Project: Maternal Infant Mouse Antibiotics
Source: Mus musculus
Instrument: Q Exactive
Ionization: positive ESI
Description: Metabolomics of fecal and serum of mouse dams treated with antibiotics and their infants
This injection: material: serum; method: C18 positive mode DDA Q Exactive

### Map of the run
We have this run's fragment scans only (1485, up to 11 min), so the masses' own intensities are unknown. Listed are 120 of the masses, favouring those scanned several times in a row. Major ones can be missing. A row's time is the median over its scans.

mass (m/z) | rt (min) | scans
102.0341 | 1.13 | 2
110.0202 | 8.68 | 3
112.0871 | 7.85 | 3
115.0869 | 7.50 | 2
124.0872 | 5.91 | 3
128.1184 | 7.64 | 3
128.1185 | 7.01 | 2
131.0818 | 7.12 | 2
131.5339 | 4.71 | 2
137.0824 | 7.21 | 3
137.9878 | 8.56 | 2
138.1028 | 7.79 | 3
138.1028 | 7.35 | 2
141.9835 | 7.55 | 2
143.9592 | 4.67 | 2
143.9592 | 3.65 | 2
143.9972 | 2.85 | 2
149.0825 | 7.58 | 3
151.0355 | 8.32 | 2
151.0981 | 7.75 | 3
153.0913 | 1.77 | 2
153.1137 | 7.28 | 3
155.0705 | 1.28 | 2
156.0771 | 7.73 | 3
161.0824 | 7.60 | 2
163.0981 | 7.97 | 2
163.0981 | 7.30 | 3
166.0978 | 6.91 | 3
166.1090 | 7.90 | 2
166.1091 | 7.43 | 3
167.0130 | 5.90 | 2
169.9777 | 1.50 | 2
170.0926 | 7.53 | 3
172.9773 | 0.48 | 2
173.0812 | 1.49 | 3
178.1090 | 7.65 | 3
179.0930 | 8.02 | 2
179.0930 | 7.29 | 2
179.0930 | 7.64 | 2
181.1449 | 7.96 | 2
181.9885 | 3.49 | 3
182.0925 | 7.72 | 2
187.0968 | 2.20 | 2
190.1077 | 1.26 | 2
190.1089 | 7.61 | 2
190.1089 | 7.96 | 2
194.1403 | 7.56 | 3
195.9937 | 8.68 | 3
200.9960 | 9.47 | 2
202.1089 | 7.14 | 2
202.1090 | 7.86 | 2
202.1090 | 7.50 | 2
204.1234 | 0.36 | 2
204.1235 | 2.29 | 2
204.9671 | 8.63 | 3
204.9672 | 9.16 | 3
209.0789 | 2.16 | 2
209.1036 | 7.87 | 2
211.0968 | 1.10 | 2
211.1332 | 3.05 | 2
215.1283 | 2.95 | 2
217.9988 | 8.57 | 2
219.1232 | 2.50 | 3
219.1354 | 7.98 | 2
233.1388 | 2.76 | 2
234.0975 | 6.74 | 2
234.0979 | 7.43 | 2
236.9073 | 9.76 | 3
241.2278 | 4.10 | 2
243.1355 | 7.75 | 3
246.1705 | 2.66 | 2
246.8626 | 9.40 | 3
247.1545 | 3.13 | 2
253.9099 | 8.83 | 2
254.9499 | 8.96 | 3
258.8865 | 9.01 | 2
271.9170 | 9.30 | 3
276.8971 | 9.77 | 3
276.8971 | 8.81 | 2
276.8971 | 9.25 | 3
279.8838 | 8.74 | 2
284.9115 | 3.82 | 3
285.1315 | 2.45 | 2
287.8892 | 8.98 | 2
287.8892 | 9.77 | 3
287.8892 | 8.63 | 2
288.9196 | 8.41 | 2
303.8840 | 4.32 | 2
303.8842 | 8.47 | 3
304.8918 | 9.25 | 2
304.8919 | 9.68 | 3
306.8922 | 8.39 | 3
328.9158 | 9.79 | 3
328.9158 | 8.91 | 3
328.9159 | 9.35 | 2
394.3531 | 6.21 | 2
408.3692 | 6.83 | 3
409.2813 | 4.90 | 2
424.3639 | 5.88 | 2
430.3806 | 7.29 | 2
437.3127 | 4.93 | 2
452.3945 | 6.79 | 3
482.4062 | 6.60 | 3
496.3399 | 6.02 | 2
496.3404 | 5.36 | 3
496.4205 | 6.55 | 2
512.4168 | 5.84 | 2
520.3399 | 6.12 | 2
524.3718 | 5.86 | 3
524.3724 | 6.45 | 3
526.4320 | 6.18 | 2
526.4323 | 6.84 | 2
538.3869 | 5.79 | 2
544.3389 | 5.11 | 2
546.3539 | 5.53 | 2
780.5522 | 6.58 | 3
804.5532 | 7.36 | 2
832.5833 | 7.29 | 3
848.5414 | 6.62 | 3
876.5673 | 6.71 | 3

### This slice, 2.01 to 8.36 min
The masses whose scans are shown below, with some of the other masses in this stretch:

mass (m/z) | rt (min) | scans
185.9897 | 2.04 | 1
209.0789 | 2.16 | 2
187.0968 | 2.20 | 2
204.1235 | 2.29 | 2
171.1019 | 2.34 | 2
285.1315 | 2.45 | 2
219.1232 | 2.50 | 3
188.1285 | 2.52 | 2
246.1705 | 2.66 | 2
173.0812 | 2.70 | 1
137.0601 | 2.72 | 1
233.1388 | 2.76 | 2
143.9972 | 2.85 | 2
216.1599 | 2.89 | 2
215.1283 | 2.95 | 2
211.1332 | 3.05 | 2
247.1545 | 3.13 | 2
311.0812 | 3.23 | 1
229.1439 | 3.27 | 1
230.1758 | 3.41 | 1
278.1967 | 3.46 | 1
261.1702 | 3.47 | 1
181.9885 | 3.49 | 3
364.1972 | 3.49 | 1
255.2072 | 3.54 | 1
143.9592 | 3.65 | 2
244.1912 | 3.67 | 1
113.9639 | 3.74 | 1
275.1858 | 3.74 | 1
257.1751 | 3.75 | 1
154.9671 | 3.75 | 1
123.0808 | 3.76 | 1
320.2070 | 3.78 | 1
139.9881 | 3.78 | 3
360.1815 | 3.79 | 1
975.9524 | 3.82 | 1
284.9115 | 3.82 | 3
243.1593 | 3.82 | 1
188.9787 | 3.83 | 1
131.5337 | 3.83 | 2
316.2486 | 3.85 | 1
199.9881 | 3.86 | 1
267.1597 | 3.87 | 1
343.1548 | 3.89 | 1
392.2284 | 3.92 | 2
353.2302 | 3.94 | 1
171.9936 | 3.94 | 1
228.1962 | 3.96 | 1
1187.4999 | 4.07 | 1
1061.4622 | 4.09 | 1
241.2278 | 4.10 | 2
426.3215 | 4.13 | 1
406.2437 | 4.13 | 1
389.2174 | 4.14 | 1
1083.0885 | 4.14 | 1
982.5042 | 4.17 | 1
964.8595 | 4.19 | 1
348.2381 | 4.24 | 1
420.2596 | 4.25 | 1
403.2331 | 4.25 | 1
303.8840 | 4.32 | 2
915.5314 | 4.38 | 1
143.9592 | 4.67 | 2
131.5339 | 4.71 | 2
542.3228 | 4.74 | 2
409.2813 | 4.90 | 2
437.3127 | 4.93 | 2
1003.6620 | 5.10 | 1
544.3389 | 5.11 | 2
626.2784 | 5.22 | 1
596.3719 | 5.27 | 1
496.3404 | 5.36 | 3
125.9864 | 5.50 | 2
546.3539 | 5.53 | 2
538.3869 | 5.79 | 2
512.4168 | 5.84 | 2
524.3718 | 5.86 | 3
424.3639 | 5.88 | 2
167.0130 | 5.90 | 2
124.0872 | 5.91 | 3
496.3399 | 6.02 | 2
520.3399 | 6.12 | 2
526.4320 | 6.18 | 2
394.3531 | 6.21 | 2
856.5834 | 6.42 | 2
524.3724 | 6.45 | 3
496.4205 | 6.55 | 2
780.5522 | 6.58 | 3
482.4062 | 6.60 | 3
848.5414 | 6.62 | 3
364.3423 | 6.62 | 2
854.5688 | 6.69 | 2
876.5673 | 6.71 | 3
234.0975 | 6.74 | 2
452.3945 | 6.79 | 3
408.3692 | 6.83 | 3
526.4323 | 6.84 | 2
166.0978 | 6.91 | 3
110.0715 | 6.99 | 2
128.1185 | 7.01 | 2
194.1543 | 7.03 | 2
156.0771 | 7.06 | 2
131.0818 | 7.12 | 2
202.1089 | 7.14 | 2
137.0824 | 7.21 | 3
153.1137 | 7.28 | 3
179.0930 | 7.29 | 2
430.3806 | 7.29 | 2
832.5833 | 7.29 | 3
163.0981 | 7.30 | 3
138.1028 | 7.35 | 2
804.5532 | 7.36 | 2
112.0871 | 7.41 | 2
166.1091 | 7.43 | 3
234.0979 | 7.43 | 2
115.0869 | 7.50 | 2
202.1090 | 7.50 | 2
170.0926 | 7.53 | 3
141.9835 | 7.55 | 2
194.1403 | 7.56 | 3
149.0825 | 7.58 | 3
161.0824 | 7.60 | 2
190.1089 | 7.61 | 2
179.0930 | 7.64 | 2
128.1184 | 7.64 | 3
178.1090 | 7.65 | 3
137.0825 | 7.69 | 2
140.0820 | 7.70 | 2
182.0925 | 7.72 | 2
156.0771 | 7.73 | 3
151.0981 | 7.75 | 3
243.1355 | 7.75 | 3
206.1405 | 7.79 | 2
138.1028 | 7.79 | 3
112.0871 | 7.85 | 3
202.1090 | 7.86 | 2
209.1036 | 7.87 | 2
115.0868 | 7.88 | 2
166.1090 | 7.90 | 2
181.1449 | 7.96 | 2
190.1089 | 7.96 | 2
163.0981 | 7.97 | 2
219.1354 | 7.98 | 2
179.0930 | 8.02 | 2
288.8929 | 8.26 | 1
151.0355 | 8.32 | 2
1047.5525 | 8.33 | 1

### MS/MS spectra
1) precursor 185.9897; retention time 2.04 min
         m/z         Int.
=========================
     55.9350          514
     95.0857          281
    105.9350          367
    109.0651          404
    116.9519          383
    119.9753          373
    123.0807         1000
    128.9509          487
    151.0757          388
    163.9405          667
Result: Likely inorganic or metal-containing ion.

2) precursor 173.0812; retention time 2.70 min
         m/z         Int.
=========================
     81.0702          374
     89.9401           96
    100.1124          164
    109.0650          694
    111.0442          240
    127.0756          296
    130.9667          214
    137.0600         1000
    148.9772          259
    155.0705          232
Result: C8H13O4+; most likely C8H12O4 as [M+H]+. No structure assigned.
Peak assignments: 81.0702 C6H9+ (C2H4O4 lost); 109.0650 C7H9O+ (CH2O2 + H2O lost); 111.0442 C6H7O2+ (C2H6O2 lost); 127.0756 C7H11O2+ (CH2O2 lost); 137.0600 C8H9O2+ (2 H2O lost); 155.0705 C8H11O3+ (H2O lost)

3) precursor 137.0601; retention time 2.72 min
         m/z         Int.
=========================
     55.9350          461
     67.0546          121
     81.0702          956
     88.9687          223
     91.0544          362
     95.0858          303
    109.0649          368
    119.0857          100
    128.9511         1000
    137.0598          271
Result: Appears at about the same time as scan 2, and the two masses fit one molecule, C8H12O4, as [M+H]+ there and [M+H-2H2O]+ here. The ion is then C8H9O2+.

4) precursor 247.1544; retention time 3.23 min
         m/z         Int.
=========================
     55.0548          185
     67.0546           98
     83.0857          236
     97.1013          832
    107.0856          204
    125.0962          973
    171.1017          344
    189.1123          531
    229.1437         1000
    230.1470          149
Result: C12H23O5+; most likely C12H22O5 as [M+H]+. No structure assigned. Class: Hydroxy acids and derivatives.
Possible structures for C12H22O5 [M+H]+ (probability): 49% 9-(3-hydroxypropoxy)-9-oxononanoic acid, O=C(O)CCCCCCCC(=O)OCCCO; 15% 9-(2-hydroxypropoxy)-9-oxononanoic acid, CC(O)COC(=O)CCCCCCCC(=O)O; 4% 9-(1-hydroxypropan-2-yloxy)-9-oxononanoic acid, CC(CO)OC(=O)CCCCCCCC(=O)O; 32% none of these
Peak assignments: 55.0548 C4H7+ (C8H16O5 lost); 67.0546 C5H7+ (C7H16O5 lost); 83.0857 C6H11+ (C6H12O5 lost); 97.1013 C7H13+ (C5H10O5 lost); 107.0856 C8H11+; 125.0962 C8H13O+ (C4H10O4 lost); 171.1017 C9H15O3+ (C3H8O2 lost); 189.1123 C9H17O4+ (C3H6O lost); 229.1437 C12H21O4+ (H2O lost)

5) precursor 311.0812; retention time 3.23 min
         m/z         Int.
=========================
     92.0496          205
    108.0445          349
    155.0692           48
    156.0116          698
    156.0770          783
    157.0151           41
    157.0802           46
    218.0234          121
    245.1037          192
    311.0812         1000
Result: Sulfadimethoxine, C12H14N4O4S, [M+H]+, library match (level 2). SMILES c1cc(N)ccc1S(=O)(=O)Nc1cc(OC)nc(OC)n1 The spectrum does not separate it from Sulfadoxine (COc1ncnc(NS(=O)(=O)c2ccc(N)cc2)c1OC). (Benzenoids > Benzene and substituted derivatives).
Peak assignments: 92.0496 C6H6N+; 108.0445 C6H6NO+; 156.0116 C6H6NO2S+ (C6H9N3O2 lost); 156.0770 C6H10N3O2+ (C6H5NO2S lost); 218.0234 C6H8N3O4S+ (C6H7N lost); 245.1037 C12H13N4O2+ (H2O2S lost); 311.0812 C12H15N4O4S+ precursor

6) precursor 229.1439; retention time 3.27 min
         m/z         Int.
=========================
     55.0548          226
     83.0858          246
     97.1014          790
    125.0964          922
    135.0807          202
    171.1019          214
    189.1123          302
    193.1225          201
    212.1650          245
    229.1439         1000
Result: The ion is C12H21O4+.
Peak assignments: 55.0548 C4H7+ (C8H14O4 lost); 83.0858 C6H11+ (C6H10O4 lost); 97.1014 C7H13+ (C5H8O4 lost); 125.0964 C8H13O+ (C4H8O3 lost); 135.0807 C9H11O+; 171.1019 C9H15O3+ (C3H6O lost); 189.1123 C9H17O4+ (C3H4 lost); 193.1225 C12H17O2+ (2 H2O lost); 229.1439 C12H21O4+ precursor

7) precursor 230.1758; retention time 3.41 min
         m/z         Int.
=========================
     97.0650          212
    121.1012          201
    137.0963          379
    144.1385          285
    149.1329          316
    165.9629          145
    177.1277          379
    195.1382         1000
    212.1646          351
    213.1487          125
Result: The ion is C12H24NO3+.
Peak assignments: 97.0650 C6H9O+ (C6H15NO2 lost); 121.1012 C9H13+; 137.0963 C9H13O+; 144.1385 C8H18NO+ (C4H6O2 lost); 149.1329 C11H17+; 177.1277 C12H17O+ (2 H2O + NH3 lost); 195.1382 C12H19O2+ (H2O + NH3 lost); 212.1646 C12H22NO2+ (H2O lost); 213.1487 C12H21O3+ (NH3 lost)

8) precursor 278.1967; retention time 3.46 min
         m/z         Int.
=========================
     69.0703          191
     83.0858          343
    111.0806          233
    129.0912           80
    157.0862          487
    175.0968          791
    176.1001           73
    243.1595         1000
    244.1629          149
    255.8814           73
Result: C13H28NO5+; most likely C13H24O5 as [M+NH4]+. No structure assigned. Class: Hydroxy acids and derivatives.
Possible structures for C13H24O5 [M+NH4]+ (probability): 17% CC(C)(CO)COC(=O)CCCCCCC(=O)O (in silico); 8% 8-(5-hydroxypentoxy)-8-oxooctanoic acid, O=C(O)CCCCCCC(=O)OCCCCCO; 75% none of these
Peak assignments: 69.0703 C5H9+; 83.0858 C6H11+ (C7H17NO5 lost); 111.0806 C7H11O+; 129.0912 C7H13O2+ (C6H15NO3 lost); 175.0968 C8H15O4+ (C5H13NO lost); 243.1595 C13H23O4+ (H2O + NH3 lost)

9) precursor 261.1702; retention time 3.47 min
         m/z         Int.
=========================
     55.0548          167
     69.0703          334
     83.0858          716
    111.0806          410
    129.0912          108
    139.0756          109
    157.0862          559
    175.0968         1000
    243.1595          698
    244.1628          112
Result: Elutes with scan 8, and the two masses fit one molecule, C13H24O5, as [M+NH4]+ there and [M+H]+ here. That would make the ion C13H25O5+.
Possible structures for C13H24O5 [M+H]+ (probability): 12% CC(C)(CO)COC(=O)CCCCCCC(=O)O (in silico); 6% 8-(5-hydroxypentoxy)-8-oxooctanoic acid, O=C(O)CCCCCCC(=O)OCCCCCO; 82% none of these
Peak assignments: 55.0548 C4H7+; 69.0703 C5H9+ (C8H16O5 lost); 83.0858 C6H11+ (C7H14O5 lost); 111.0806 C7H11O+ (C6H14O4 lost); 129.0912 C7H13O2+ (C6H12O3 lost); 139.0756 C8H11O2+; 157.0862 C8H13O3+ (C5H12O2 lost); 175.0968 C8H15O4+ (C5H10O lost); 243.1595 C13H23O4+ (H2O lost)

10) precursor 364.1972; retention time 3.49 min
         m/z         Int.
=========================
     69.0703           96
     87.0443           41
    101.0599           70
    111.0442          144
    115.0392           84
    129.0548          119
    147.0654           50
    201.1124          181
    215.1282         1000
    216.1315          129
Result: C16H30NO8+; most likely C16H26O8 as [M+NH4]+. No structure assigned. Class: Carboxylic acids and derivatives.
Peak assignments: 69.0703 C5H9+; 87.0443 C4H7O2+; 101.0599 C5H9O2+; 111.0442 C6H7O2+; 115.0392 C5H7O3+; 129.0548 C6H9O3+; 147.0654 C6H11O4+; 201.1124 C10H17O4+ (C6H13NO4 lost); 215.1282 C11H19O4+ (C5H11NO4 lost)

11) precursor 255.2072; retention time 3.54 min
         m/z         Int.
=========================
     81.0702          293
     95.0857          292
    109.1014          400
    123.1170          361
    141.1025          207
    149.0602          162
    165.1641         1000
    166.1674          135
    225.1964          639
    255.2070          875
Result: The ion is C14H27N2O2+.
Peak assignments: 81.0702 C6H9+ (C8H18N2O2 lost); 95.0857 C7H11+ (C7H16N2O2 lost); 109.1014 C8H13+ (C6H14N2O2 lost); 123.1170 C9H15+ (C5H12N2O2 lost); 141.1025 C7H13N2O+ (C7H14O lost); 165.1641 C12H21+ (C2H6N2O2 lost); 225.1964 C13H25N2O+ (CH2O lost); 255.2070 C14H27N2O2+ precursor

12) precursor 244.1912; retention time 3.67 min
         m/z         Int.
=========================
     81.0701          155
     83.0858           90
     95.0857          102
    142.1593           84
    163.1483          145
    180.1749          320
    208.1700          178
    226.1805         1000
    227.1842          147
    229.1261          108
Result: C13H26NO3+; most likely C13H25NO3 as [M+H]+. No structure assigned. Class: Fatty Acyls.
Possible structures for C13H25NO3 [M+H]+ (probability): 21% 13-amino-13-oxotridecanoic acid, NC(=O)CCCCCCCCCCCC(=O)O (in silico); 79% none of these
Peak assignments: 81.0701 C6H9+ (C7H17NO3 lost); 83.0858 C6H11+ (C7H15NO3 lost); 95.0857 C7H11+ (C6H15NO3 lost); 142.1593 C9H20N+ (C4H6O3 lost); 163.1483 C12H19+; 180.1749 C12H22N+ (CH2O2 + H2O lost); 208.1700 C13H22NO+ (2 H2O lost); 226.1805 C13H24NO2+ (H2O lost)

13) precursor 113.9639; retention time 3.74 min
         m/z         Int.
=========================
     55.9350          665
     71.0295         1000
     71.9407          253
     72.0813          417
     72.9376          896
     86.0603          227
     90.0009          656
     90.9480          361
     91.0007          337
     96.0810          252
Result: No confident formula. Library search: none.

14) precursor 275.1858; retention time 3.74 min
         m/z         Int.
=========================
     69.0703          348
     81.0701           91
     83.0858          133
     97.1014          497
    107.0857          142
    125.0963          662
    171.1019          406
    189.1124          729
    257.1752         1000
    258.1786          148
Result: C14H27O5+; most likely C14H26O5 as [M+H]+. No structure assigned. Class: Hydroxy acids and derivatives.
Peak assignments: 69.0703 C5H9+; 81.0701 C6H9+ (C8H18O5 lost); 83.0858 C6H11+ (C8H16O5 lost); 97.1014 C7H13+ (C7H14O5 lost); 107.0857 C8H11+; 125.0963 C8H13O+ (C6H14O4 lost); 171.1019 C9H15O3+ (C5H12O2 lost); 189.1124 C9H17O4+ (C5H10O lost); 257.1752 C14H25O4+ (H2O lost)

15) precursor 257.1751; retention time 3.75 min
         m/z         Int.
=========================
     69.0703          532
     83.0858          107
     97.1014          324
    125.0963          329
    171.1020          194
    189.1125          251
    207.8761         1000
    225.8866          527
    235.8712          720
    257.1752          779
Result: Comes out with scan 14, and the two masses fit one molecule, C14H26O5, as [M+H]+ there and [M+H-H2O]+ here. That would make the ion C14H25O4+.

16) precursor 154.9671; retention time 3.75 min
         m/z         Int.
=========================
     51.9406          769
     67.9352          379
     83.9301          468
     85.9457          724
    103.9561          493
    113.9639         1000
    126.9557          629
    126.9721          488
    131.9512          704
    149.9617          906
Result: Likely inorganic or metal-containing ion.

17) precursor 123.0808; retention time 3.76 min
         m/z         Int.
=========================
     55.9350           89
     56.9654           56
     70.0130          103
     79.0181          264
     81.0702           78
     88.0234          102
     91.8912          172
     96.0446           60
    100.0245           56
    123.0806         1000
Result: C8H11O+; most likely C8H10O as [M+H]+. No structure assigned.

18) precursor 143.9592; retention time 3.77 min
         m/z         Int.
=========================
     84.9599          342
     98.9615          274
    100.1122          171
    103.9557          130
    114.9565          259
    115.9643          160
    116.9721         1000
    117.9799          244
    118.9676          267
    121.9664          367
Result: Likely inorganic or metal-containing ion.

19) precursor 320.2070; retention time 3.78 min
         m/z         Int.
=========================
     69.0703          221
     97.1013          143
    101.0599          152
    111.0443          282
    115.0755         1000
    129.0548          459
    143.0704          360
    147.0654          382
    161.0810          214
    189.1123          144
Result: C15H30NO6+; most likely C15H26O6 as [M+NH4]+. No structure assigned.
Peak assignments: 69.0703 C5H9+; 97.1013 C7H13+; 101.0599 C5H9O2+; 111.0443 C6H7O2+; 115.0755 C6H11O2+; 129.0548 C6H9O3+ (C9H21NO3 lost); 143.0704 C7H11O3+ (C8H19NO3 lost); 147.0654 C6H11O4+ (C9H19NO2 lost); 161.0810 C7H13O4+ (C8H17NO2 lost); 189.1123 C9H17O4+ (C6H13NO2 lost)

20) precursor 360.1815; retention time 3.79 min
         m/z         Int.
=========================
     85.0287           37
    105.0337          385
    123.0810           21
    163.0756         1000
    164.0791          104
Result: [M+NH4]+ of C20H22O5; best candidate, uncertain: Di(propylene glycol) dibenzoate, CC(COCC(C)OC(=O)c1ccccc1)OC(=O)c1ccccc1. Class: Benzene and substituted derivatives.
Possible structures for C20H22O5 [M+NH4]+ (probability): 62% Di(propylene glycol) dibenzoate, CC(COCC(C)OC(=O)c1ccccc1)OC(=O)c1ccccc1; 14% 2-(2-benzoyloxypropoxy)propyl benzoate, CC(COC(=O)c1ccccc1)OCC(C)OC(=O)c1ccccc1; 6% 2-(1-benzoyloxypropan-2-yloxy)propyl benzoate, CC(COC(=O)c1ccccc1)OC(C)COC(=O)c1ccccc1; 4% 3-(3-benzoyloxypropoxy)propyl benzoate, O=C(OCCCOCCCOC(=O)c1ccccc1)c1ccccc1; 14% none of these
Peak assignments: 105.0337 C7H5O+; 163.0756 C10H11O2+ (C10H15NO3 lost)

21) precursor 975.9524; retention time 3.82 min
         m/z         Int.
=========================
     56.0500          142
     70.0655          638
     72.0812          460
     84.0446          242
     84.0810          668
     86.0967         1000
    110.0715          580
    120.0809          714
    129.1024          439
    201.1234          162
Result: By mass alone: 129.1024 C6H13N2O+, 120.0809 C8H10N+, 110.0715 C5H8N3+, 86.0967 C5H12N+, 84.0810 C5H10N+, 84.0446 C4H6NO+, 72.0812 C4H10N+, 70.0655 C4H8N+, 56.0500 C3H6N+. Often a marker: 120.0809 (phenylalanine immonium), 110.0715 (histidine immonium), 86.0967 (leucine or isoleucine immonium); isomers are possible. No confident formula. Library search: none.

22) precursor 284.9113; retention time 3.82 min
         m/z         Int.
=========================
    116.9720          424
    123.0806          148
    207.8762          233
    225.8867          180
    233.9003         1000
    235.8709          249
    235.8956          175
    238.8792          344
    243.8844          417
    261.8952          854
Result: Likely inorganic or metal-containing ion.

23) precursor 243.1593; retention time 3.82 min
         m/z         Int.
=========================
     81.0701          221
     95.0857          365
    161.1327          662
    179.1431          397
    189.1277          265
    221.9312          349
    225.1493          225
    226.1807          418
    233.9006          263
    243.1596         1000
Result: A weak lead: FA 13:2;O2, C13H22O4, [M+H]+.
Peak assignments: 81.0701 C6H9+ (C7H14O4 lost); 95.0857 C7H11+ (C6H12O4 lost); 161.1327 C12H17+; 179.1431 C12H19O+ (CH2O2 + H2O lost); 189.1277 C13H17O+ (3 H2O lost); 225.1493 C13H21O3+ (H2O lost); 243.1596 C13H23O4+ precursor

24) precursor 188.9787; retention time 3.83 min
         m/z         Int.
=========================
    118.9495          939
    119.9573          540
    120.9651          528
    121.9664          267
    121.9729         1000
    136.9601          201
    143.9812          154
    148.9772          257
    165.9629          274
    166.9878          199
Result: Likely inorganic or metal-containing ion.

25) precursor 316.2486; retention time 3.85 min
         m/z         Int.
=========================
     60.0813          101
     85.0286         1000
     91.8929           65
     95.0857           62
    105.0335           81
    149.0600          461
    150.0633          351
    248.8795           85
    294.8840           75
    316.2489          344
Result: acylcarnitine; CAR 10:0; C17H33NO4; [M+H]+. The spectrum gives chain length, not branching or attachment site.
Peak assignments: 60.0813 C3H10N+; 85.0286 C4H5O2+; 95.0857 C7H11+; 105.0335 C7H5O+; 149.0600 C9H9O2+; 316.2489 C17H34NO4+ precursor

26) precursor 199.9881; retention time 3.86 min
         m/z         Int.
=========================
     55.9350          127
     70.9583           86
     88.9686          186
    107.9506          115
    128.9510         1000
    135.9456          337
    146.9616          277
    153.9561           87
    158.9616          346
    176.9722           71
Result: Likely inorganic or metal-containing ion.

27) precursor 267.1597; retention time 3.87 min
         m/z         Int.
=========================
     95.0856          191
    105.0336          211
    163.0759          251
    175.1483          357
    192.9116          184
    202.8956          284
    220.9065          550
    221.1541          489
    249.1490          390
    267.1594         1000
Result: C15H23O4+; most likely C15H22O4 as [M+H]+. No structure assigned.
Possible structures for C15H22O4 [M+H]+ (probability): 10% CC(C(=O)O)=C1CCC2(C)CCC(O)C(C)C2C1=O; 90% none of these
Peak assignments: 95.0856 C7H11+ (C8H12O4 lost); 105.0336 C7H5O+ (C8H18O3 lost); 163.0759 C10H11O2+ (C5H12O2 lost); 175.1483 C13H19+ (C2H4O4 lost); 221.1541 C14H21O2+ (CH2O2 lost); 249.1490 C15H21O3+ (H2O lost); 267.1594 C15H23O4+ precursor

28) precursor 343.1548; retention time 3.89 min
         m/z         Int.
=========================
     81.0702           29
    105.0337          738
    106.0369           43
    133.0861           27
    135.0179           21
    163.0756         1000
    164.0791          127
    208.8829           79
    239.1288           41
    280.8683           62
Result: [M+H]+ of C20H22O5; best candidate, uncertain: Di(propylene glycol) dibenzoate, CC(COCC(C)OC(=O)c1ccccc1)OC(=O)c1ccccc1. Class: Benzene and substituted derivatives.
Possible structures for C20H22O5 [M+H]+ (probability): 55% Di(propylene glycol) dibenzoate, CC(COCC(C)OC(=O)c1ccccc1)OC(=O)c1ccccc1; 15% 2-(2-benzoyloxypropoxy)propyl benzoate, CC(COC(=O)c1ccccc1)OCC(C)OC(=O)c1ccccc1; 5% 2-(1-benzoyloxypropan-2-yloxy)propyl benzoate, CC(COC(=O)c1ccccc1)OC(C)COC(=O)c1ccccc1; 4% 3-(3-benzoyloxypropoxy)propyl benzoate, O=C(OCCCOCCCOC(=O)c1ccccc1)c1ccccc1; 4% 1-(1-benzoyloxypropoxy)propyl benzoate, CCC(OC(=O)c1ccccc1)OC(CC)OC(=O)c1ccccc1; 17% none of these
Peak assignments: 105.0337 C7H5O+; 163.0756 C10H11O2+ (C10H12O3 lost); 239.1288 C13H19O4+ (C7H4O lost)

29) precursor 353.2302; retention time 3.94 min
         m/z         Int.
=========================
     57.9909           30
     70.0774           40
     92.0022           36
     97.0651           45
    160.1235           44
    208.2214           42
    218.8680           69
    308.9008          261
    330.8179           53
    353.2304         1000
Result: Ion formula probably C18H34NaO5+. This scan alone may not settle the call.

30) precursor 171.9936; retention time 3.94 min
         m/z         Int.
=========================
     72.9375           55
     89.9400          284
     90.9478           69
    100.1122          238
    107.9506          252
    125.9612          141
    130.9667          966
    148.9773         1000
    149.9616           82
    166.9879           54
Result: Likely inorganic or metal-containing ion.

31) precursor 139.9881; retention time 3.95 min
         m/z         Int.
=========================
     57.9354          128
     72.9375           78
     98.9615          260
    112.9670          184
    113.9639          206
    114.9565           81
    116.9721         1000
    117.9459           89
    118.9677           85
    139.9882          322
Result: Likely inorganic or metal-containing ion.

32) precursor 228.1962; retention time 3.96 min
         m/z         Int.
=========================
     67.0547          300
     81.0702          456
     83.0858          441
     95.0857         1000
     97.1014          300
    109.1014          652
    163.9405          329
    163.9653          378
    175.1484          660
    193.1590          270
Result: The ion is C13H26NO2+.
Peak assignments: 67.0547 C5H7+ (C8H19NO2 lost); 81.0702 C6H9+ (C7H17NO2 lost); 83.0858 C6H11+ (C7H15NO2 lost); 95.0857 C7H11+ (C6H15NO2 lost); 97.1014 C7H13+ (C6H13NO2 lost); 109.1014 C8H13+ (C5H13NO2 lost); 175.1484 C13H19+ (2 H2O + NH3 lost); 193.1590 C13H21O+ (H2O + NH3 lost)

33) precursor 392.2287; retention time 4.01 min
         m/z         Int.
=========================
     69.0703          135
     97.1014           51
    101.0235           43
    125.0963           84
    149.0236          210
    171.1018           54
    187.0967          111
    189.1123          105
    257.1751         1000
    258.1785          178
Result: C18H34NO8+; most likely C18H30O8 as [M+NH4]+. No structure assigned.
Possible structures for C18H30O8 [M+NH4]+ (probability): 16% CC(C)(COC(=O)CCCCCCCC(=O)O)COC(=O)CCC(=O)O (in silico); 84% none of these
Peak assignments: 69.0703 C5H9+; 97.1014 C7H13+; 101.0235 C4H5O3+; 125.0963 C8H13O+; 149.0236 C8H5O3+; 171.1018 C9H15O3+; 187.0967 C9H15O4+; 189.1123 C9H17O4+; 257.1751 C14H25O4+ (C4H9NO4 lost)

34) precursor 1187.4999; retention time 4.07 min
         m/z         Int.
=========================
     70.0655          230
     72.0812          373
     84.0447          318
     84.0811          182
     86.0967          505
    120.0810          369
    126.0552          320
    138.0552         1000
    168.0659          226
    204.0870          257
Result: By mass alone: 168.0659 C8H10NO3+, 138.0552 C7H8NO2+, 126.0552 C6H8NO2+, 120.0810 C8H10N+, 86.0967 C5H12N+, 84.0811 C5H10N+, 84.0447 C4H6NO+, 72.0812 C4H10N+, 70.0655 C4H8N+. Often a marker: 120.0810 (phenylalanine immonium), 86.0967 (leucine or isoleucine immonium), 84.0811 (lysine or pipecolate immonium); isomers are possible. No confident formula. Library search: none.

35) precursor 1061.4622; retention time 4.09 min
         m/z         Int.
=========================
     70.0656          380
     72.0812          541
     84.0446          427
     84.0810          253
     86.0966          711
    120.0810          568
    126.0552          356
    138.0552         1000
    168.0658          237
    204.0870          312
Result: By mass alone: 168.0658 C8H10NO3+, 138.0552 C7H8NO2+, 126.0552 C6H8NO2+, 120.0810 C8H10N+, 86.0966 C5H12N+, 84.0810 C5H10N+, 84.0446 C4H6NO+, 72.0812 C4H10N+, 70.0656 C4H8N+. Often a marker: 120.0810 (phenylalanine immonium), 86.0966 (leucine or isoleucine immonium), 84.0810 (lysine or pipecolate immonium); isomers are possible. No confident formula. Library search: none.

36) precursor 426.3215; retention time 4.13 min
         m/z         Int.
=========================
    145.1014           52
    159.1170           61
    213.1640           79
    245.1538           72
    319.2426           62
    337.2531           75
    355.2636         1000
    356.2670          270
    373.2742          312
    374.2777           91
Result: C24H40O5, seen as [M+NH4]+. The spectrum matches cholic acid, CC(CCC(=O)O)C1CCC2C3C(O)CC4CC(O)CCC4(C)C3CC(O)C12C (MSI level 2). Compound class: Steroids and steroid derivatives.
Peak assignments: 145.1014 C11H13+; 159.1170 C12H15+; 213.1640 C16H21+; 337.2531 C24H33O+; 355.2636 C24H35O2+; 373.2742 C24H37O3+ (2 H2O + NH3 lost)

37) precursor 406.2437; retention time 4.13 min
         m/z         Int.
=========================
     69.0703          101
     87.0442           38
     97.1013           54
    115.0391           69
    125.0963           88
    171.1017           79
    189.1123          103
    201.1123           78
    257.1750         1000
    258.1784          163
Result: C19H36NO8+; most likely C19H32O8 as [M+NH4]+. No structure assigned. Class: Fatty Acyls.
Possible structures for C19H32O8 [M+NH4]+ (probability): 18% CC(C)(COC(=O)CCCCCCCC(=O)O)COC(=O)CCCC(=O)O (in silico); 82% none of these
Peak assignments: 69.0703 C5H9+; 97.1013 C7H13+; 115.0391 C5H7O3+; 125.0963 C8H13O+; 171.1017 C9H15O3+; 189.1123 C9H17O4+; 201.1123 C10H17O4+; 257.1750 C14H25O4+ (C5H11NO4 lost)

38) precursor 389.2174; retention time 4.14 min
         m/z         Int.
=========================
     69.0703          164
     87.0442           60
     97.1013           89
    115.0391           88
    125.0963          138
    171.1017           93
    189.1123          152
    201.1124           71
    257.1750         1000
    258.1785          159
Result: Comes out with scan 37, and together they fit one molecule, C19H32O8, as [M+NH4]+ there and [M+H]+ here. That would make the ion C19H33O8+.
Possible structures for C19H32O8 [M+H]+ (probability): 17% CC(C)(COC(=O)CCCCCCCC(=O)O)COC(=O)CCCC(=O)O (in silico); 83% none of these
Peak assignments: 69.0703 C5H9+; 87.0442 C4H7O2+; 97.1013 C7H13+; 115.0391 C5H7O3+; 125.0963 C8H13O+; 171.1017 C9H15O3+; 189.1123 C9H17O4+; 201.1124 C10H17O4+ (C9H16O4 lost); 257.1750 C14H25O4+ (C5H8O4 lost)

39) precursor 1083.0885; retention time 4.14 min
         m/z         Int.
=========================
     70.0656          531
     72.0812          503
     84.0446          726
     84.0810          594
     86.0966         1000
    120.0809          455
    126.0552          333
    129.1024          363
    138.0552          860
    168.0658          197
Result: By mass alone: 168.0658 C8H10NO3+, 138.0552 C7H8NO2+, 129.1024 C6H13N2O+, 126.0552 C6H8NO2+, 120.0809 C8H10N+, 86.0966 C5H12N+, 84.0810 C5H10N+, 84.0446 C4H6NO+, 72.0812 C4H10N+, 70.0656 C4H8N+. Often a marker: 120.0809 (phenylalanine immonium), 86.0966 (leucine or isoleucine immonium), 84.0810 (lysine or pipecolate immonium); isomers are possible. No confident formula. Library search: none.

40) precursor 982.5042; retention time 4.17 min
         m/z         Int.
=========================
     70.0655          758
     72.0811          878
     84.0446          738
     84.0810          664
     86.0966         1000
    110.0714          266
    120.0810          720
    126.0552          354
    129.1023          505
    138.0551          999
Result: Ion formula probably C51H68N9O11+.
Peak assignments: 70.0655 C4H8N+; 72.0811 C4H10N+; 84.0446 C4H6NO+; 84.0810 C5H10N+; 86.0966 C5H12N+; 110.0714 C5H8N3+; 120.0810 C8H10N+; 126.0552 C6H8NO2+; 129.1023 C6H13N2O+; 138.0551 C7H8NO2+

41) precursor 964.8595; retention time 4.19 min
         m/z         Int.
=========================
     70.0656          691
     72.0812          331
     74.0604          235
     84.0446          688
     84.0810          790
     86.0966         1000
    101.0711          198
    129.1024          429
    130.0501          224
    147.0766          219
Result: By mass alone: 147.0766 C5H11N2O3+, 130.0501 C5H8NO3+, 129.1024 C6H13N2O+, 101.0711 C4H9N2O+, 86.0966 C5H12N+, 84.0810 C5H10N+, 84.0446 C4H6NO+, 74.0604 C3H8NO+, 72.0812 C4H10N+, 70.0656 C4H8N+. Often a marker: 86.0966 (leucine or isoleucine immonium), 84.0810 (lysine or pipecolate immonium), 84.0446 (glutamate or glutamine fragment); isomers are possible. No confident formula. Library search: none.

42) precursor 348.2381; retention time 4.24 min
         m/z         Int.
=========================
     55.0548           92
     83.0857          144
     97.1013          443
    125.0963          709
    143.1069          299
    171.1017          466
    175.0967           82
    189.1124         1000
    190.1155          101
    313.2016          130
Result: C17H34NO6+; most likely C17H30O6 as [M+NH4]+. No structure assigned. Class: Fatty Acyls.
Peak assignments: 55.0548 C4H7+; 83.0857 C6H11+; 97.1013 C7H13+; 125.0963 C8H13O+; 143.1069 C8H15O2+; 171.1017 C9H15O3+ (C8H19NO3 lost); 175.0967 C8H15O4+ (C9H19NO2 lost); 189.1124 C9H17O4+ (C8H17NO2 lost); 313.2016 C17H29O5+ (H2O + NH3 lost)

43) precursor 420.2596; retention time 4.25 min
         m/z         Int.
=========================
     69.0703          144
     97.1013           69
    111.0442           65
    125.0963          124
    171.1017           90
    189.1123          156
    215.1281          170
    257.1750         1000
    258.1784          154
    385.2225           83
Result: C20H38NO8+; most likely C20H34O8 as [M+NH4]+. No structure assigned.
Possible structures for C20H34O8 [M+NH4]+ (probability): 21% CC(C)(COC(=O)CCCCCCCC(=O)O)COC(=O)CCCCC(=O)O (in silico); 79% none of these
Peak assignments: 69.0703 C5H9+; 97.1013 C7H13+; 111.0442 C6H7O2+; 125.0963 C8H13O+; 171.1017 C9H15O3+; 189.1123 C9H17O4+; 215.1281 C11H19O4+; 257.1750 C14H25O4+ (C6H13NO4 lost); 385.2225 C20H33O7+ (H2O + NH3 lost)

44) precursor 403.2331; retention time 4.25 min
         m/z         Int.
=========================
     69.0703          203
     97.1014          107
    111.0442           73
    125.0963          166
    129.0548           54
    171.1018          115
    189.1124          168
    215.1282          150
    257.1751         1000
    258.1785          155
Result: Appears at about the same time as scan 43, and together they fit one molecule, C20H34O8, as [M+NH4]+ there and [M+H]+ here. That would make the ion C20H35O8+.
Possible structures for C20H34O8 [M+H]+ (probability): 18% CC(C)(COC(=O)CCCCCCCC(=O)O)COC(=O)CCCCC(=O)O (in silico); 82% none of these
Peak assignments: 69.0703 C5H9+; 97.1014 C7H13+; 111.0442 C6H7O2+; 125.0963 C8H13O+; 129.0548 C6H9O3+; 171.1018 C9H15O3+; 189.1124 C9H17O4+; 215.1282 C11H19O4+ (C9H16O4 lost); 257.1751 C14H25O4+ (C6H10O4 lost)

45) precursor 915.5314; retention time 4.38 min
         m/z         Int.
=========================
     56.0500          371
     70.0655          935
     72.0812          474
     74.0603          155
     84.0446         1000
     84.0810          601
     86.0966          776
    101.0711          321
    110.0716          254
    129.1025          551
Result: By mass alone: 129.1025 C6H13N2O+, 110.0716 C5H8N3+, 101.0711 C4H9N2O+, 86.0966 C5H12N+, 84.0810 C5H10N+, 84.0446 C4H6NO+, 74.0603 C3H8NO+, 72.0812 C4H10N+, 70.0655 C4H8N+, 56.0500 C3H6N+. Often a marker: 110.0716 (histidine immonium), 86.0966 (leucine or isoleucine immonium), 84.0810 (lysine or pipecolate immonium); isomers are possible. No confident formula. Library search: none.

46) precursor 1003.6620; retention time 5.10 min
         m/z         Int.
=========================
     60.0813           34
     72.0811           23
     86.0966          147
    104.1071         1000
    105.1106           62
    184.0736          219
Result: By mass alone: 104.1071 C5H14NO+, 86.0966 C5H12N+. Often a marker: 104.1071 (choline); isomers are possible. No confident formula. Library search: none.

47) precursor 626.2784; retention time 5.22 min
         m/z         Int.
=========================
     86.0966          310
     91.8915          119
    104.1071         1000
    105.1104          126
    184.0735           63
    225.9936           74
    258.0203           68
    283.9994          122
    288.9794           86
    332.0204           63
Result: By mass alone: 104.1071 C5H14NO+, 86.0966 C5H12N+. Often a marker: 104.1071 (choline); isomers are possible. No confident formula. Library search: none.

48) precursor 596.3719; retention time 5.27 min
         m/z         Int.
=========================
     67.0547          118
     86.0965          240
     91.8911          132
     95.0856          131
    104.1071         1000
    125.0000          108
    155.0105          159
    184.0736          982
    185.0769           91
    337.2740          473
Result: lysophosphatidylcholine; LPC 24:6; C32H54NO7P; [M+H]+.
Peak assignments: 67.0547 C5H7+; 86.0965 C5H12N+; 95.0856 C7H11+; 104.1071 C5H14NO+; 125.0000 C2H6O4P+; 155.0105 C3H8O5P+; 184.0736 C5H15NO4P+; 337.2740 C21H37O3+

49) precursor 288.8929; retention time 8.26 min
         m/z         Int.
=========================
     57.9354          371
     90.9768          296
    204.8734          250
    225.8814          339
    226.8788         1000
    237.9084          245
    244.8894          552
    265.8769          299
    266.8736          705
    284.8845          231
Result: Likely inorganic or metal-containing ion.

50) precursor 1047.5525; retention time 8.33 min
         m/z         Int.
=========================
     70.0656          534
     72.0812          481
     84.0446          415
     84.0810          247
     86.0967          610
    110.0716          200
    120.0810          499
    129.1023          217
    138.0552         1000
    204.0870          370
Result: By mass alone: 138.0552 C7H8NO2+, 129.1023 C6H13N2O+, 120.0810 C8H10N+, 110.0716 C5H8N3+, 86.0967 C5H12N+, 84.0810 C5H10N+, 84.0446 C4H6NO+, 72.0812 C4H10N+, 70.0656 C4H8N+. Often a marker: 120.0810 (phenylalanine immonium), 110.0716 (histidine immonium), 86.0967 (leucine or isoleucine immonium); isomers are possible. No confident formula. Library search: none.

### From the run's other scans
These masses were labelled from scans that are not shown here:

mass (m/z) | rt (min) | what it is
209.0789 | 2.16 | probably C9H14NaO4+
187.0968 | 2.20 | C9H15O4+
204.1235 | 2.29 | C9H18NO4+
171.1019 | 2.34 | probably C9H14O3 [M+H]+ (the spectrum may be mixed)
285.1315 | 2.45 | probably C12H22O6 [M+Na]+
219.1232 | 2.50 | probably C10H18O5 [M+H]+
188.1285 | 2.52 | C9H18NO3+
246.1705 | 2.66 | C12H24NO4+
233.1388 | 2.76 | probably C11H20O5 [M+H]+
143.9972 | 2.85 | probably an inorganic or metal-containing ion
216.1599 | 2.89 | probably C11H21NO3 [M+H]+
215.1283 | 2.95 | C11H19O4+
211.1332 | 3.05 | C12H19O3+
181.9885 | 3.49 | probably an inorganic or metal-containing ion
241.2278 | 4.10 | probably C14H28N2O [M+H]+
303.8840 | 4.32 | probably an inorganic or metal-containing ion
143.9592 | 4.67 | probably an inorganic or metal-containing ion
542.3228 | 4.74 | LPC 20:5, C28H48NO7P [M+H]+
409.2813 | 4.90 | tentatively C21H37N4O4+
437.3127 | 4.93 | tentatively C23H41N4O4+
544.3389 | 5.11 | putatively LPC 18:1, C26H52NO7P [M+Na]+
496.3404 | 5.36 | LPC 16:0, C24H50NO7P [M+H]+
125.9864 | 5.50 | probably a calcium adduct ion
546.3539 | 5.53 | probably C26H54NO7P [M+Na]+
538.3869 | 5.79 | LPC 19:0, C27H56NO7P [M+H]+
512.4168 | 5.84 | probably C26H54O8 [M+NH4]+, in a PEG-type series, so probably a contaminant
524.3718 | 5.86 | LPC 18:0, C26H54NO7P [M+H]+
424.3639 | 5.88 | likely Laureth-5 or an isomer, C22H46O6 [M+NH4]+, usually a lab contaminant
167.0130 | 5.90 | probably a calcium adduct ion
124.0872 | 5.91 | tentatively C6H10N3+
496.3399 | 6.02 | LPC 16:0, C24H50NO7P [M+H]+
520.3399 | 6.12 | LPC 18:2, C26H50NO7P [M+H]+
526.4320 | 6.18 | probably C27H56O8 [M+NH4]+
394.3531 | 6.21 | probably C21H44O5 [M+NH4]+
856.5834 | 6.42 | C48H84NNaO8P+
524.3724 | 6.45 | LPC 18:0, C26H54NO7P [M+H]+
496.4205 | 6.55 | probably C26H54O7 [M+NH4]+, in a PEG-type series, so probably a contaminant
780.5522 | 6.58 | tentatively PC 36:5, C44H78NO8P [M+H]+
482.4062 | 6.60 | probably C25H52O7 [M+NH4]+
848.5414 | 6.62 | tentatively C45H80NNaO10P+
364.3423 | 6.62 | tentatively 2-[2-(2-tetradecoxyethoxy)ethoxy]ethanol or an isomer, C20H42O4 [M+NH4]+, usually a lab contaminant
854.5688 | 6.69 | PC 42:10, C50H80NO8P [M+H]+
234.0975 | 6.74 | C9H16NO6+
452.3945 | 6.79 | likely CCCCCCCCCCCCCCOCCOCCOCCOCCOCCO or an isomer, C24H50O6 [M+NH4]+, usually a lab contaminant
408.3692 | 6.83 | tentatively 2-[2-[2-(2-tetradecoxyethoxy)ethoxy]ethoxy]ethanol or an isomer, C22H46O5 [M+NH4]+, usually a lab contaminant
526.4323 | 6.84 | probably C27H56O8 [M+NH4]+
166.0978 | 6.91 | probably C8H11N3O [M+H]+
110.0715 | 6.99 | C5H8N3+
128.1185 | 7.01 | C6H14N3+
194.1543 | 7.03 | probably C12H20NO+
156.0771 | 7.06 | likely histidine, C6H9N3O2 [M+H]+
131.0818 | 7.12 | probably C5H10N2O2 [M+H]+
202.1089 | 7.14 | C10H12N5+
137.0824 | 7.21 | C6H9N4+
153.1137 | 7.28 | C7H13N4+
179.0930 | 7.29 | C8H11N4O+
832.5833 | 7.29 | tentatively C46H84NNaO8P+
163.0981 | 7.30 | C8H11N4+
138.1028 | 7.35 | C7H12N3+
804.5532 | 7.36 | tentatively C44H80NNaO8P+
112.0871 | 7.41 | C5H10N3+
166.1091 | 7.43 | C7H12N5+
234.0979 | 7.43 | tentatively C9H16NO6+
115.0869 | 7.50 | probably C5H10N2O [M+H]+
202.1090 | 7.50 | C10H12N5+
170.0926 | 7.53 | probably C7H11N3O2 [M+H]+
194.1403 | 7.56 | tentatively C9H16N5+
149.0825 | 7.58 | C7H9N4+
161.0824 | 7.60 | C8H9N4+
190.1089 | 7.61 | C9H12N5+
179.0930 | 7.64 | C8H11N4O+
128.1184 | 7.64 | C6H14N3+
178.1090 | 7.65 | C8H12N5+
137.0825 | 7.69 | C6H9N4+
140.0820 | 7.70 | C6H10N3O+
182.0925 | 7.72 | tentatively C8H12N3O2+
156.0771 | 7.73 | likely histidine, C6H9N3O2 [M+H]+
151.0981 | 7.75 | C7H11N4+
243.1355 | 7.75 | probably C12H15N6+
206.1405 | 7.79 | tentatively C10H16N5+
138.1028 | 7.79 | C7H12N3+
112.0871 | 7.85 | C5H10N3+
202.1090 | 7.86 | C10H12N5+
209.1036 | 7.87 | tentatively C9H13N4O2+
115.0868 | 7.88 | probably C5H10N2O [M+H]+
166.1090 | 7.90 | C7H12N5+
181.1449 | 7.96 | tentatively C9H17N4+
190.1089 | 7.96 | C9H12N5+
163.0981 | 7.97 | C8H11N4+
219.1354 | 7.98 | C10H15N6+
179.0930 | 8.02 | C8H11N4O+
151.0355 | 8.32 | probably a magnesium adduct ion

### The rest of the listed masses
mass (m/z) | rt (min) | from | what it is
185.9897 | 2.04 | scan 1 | probably an inorganic or metal-containing ion
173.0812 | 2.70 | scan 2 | probably C8H12O4 [M+H]+
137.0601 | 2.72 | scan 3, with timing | probably [M+H-2H2O]+ of the molecule that gives 173.0812 (C8H12O4)
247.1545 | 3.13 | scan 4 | probably C12H22O5 [M+H]+
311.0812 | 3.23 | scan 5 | putatively Sulfadimethoxine or an isomer, C12H14N4O4S [M+H]+, often an added standard
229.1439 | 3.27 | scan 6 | C12H21O4+
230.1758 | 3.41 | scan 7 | C12H24NO3+
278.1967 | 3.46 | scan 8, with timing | probably [M+NH4]+ of the molecule that gives 261.1702 (C13H24O5)
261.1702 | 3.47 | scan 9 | probably C13H24O5 [M+H]+
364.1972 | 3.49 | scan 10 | probably C16H26O8 [M+NH4]+
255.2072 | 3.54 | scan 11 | C14H27N2O2+
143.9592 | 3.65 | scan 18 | probably an inorganic or metal-containing ion
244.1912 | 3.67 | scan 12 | probably C13H25NO3 [M+H]+
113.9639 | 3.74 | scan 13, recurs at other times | no label (perhaps background, or a peak's tail)
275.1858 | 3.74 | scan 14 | probably C14H26O5 [M+H]+
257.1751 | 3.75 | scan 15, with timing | probably [M+H-H2O]+ of the molecule that gives 275.1858 (C14H26O5)
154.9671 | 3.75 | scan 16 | probably an inorganic or metal-containing ion
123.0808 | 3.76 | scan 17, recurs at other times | probably C8H10O [M+H]+ (perhaps background, or a peak's tail)
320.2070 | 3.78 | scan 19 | probably C15H26O6 [M+NH4]+
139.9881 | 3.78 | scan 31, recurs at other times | probably an inorganic or metal-containing ion (perhaps background, or a peak's tail)
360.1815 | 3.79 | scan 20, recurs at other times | tentatively Di(propylene glycol) dibenzoate, C20H22O5 [M+NH4]+, usually a lab contaminant (perhaps background, or a peak's tail)
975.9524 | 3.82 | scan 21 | no label
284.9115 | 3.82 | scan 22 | probably an inorganic or metal-containing ion
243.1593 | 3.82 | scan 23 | tentatively FA 13:2;O2, C13H22O4 [M+H]+
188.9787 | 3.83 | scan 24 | probably an inorganic or metal-containing ion
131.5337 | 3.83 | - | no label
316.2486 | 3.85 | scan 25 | CAR 10:0, C17H33NO4 [M+H]+
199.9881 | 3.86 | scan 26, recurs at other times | probably an inorganic or metal-containing ion (perhaps background, or a peak's tail)
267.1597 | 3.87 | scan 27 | probably C15H22O4 [M+H]+
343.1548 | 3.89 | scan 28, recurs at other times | tentatively Di(propylene glycol) dibenzoate, C20H22O5 [M+H]+, usually a lab contaminant (perhaps background, or a peak's tail)
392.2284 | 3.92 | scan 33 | probably C18H30O8 [M+NH4]+
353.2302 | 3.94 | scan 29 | tentatively C18H34NaO5+
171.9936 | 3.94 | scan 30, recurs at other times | probably an inorganic or metal-containing ion (perhaps background, or a peak's tail)
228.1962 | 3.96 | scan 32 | C13H26NO2+
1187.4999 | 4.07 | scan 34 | no label
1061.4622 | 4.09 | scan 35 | no label
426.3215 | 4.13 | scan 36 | putatively cholic acid, C24H40O5 [M+NH4]+
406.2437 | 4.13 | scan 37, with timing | probably [M+NH4]+ of the molecule that gives 389.2174 (C19H32O8)
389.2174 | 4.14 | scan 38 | probably C19H32O8 [M+H]+
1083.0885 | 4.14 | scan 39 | no label
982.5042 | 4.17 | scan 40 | tentatively C51H68N9O11+
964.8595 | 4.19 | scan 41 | no label
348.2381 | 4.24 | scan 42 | probably C17H30O6 [M+NH4]+
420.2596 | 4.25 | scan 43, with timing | probably [M+NH4]+ of the molecule that gives 403.2331 (C20H34O8)
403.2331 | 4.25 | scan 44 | probably C20H34O8 [M+H]+
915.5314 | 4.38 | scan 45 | no label
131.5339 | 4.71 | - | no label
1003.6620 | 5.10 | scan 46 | no label
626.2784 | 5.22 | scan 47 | no label
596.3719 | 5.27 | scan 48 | LPC 24:6, C32H54NO7P [M+H]+
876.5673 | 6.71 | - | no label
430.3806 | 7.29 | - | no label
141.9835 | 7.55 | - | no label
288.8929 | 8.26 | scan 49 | probably an inorganic or metal-containing ion
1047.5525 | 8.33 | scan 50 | no label

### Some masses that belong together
- At 2.70 min, 2 masses probably come from one molecule, C8H12O4: 173.0812 [M+H]+ and 137.0601 [M+H-2H2O]+.
- At 3.47 min, 2 masses probably come from one molecule, C13H24O5: 261.1702 [M+H]+ and 278.1967 [M+NH4]+.
- At 3.74 min, 2 masses probably come from one molecule, C14H26O5: 275.1858 [M+H]+ and 257.1751 [M+H-H2O]+.
- At 4.14 min, 2 masses probably come from one molecule, C19H32O8: 389.2174 [M+H]+ and 406.2437 [M+NH4]+.
- At 4.25 min, 2 masses probably come from one molecule, C20H34O8: 403.2331 [M+H]+ and 420.2596 [M+NH4]+.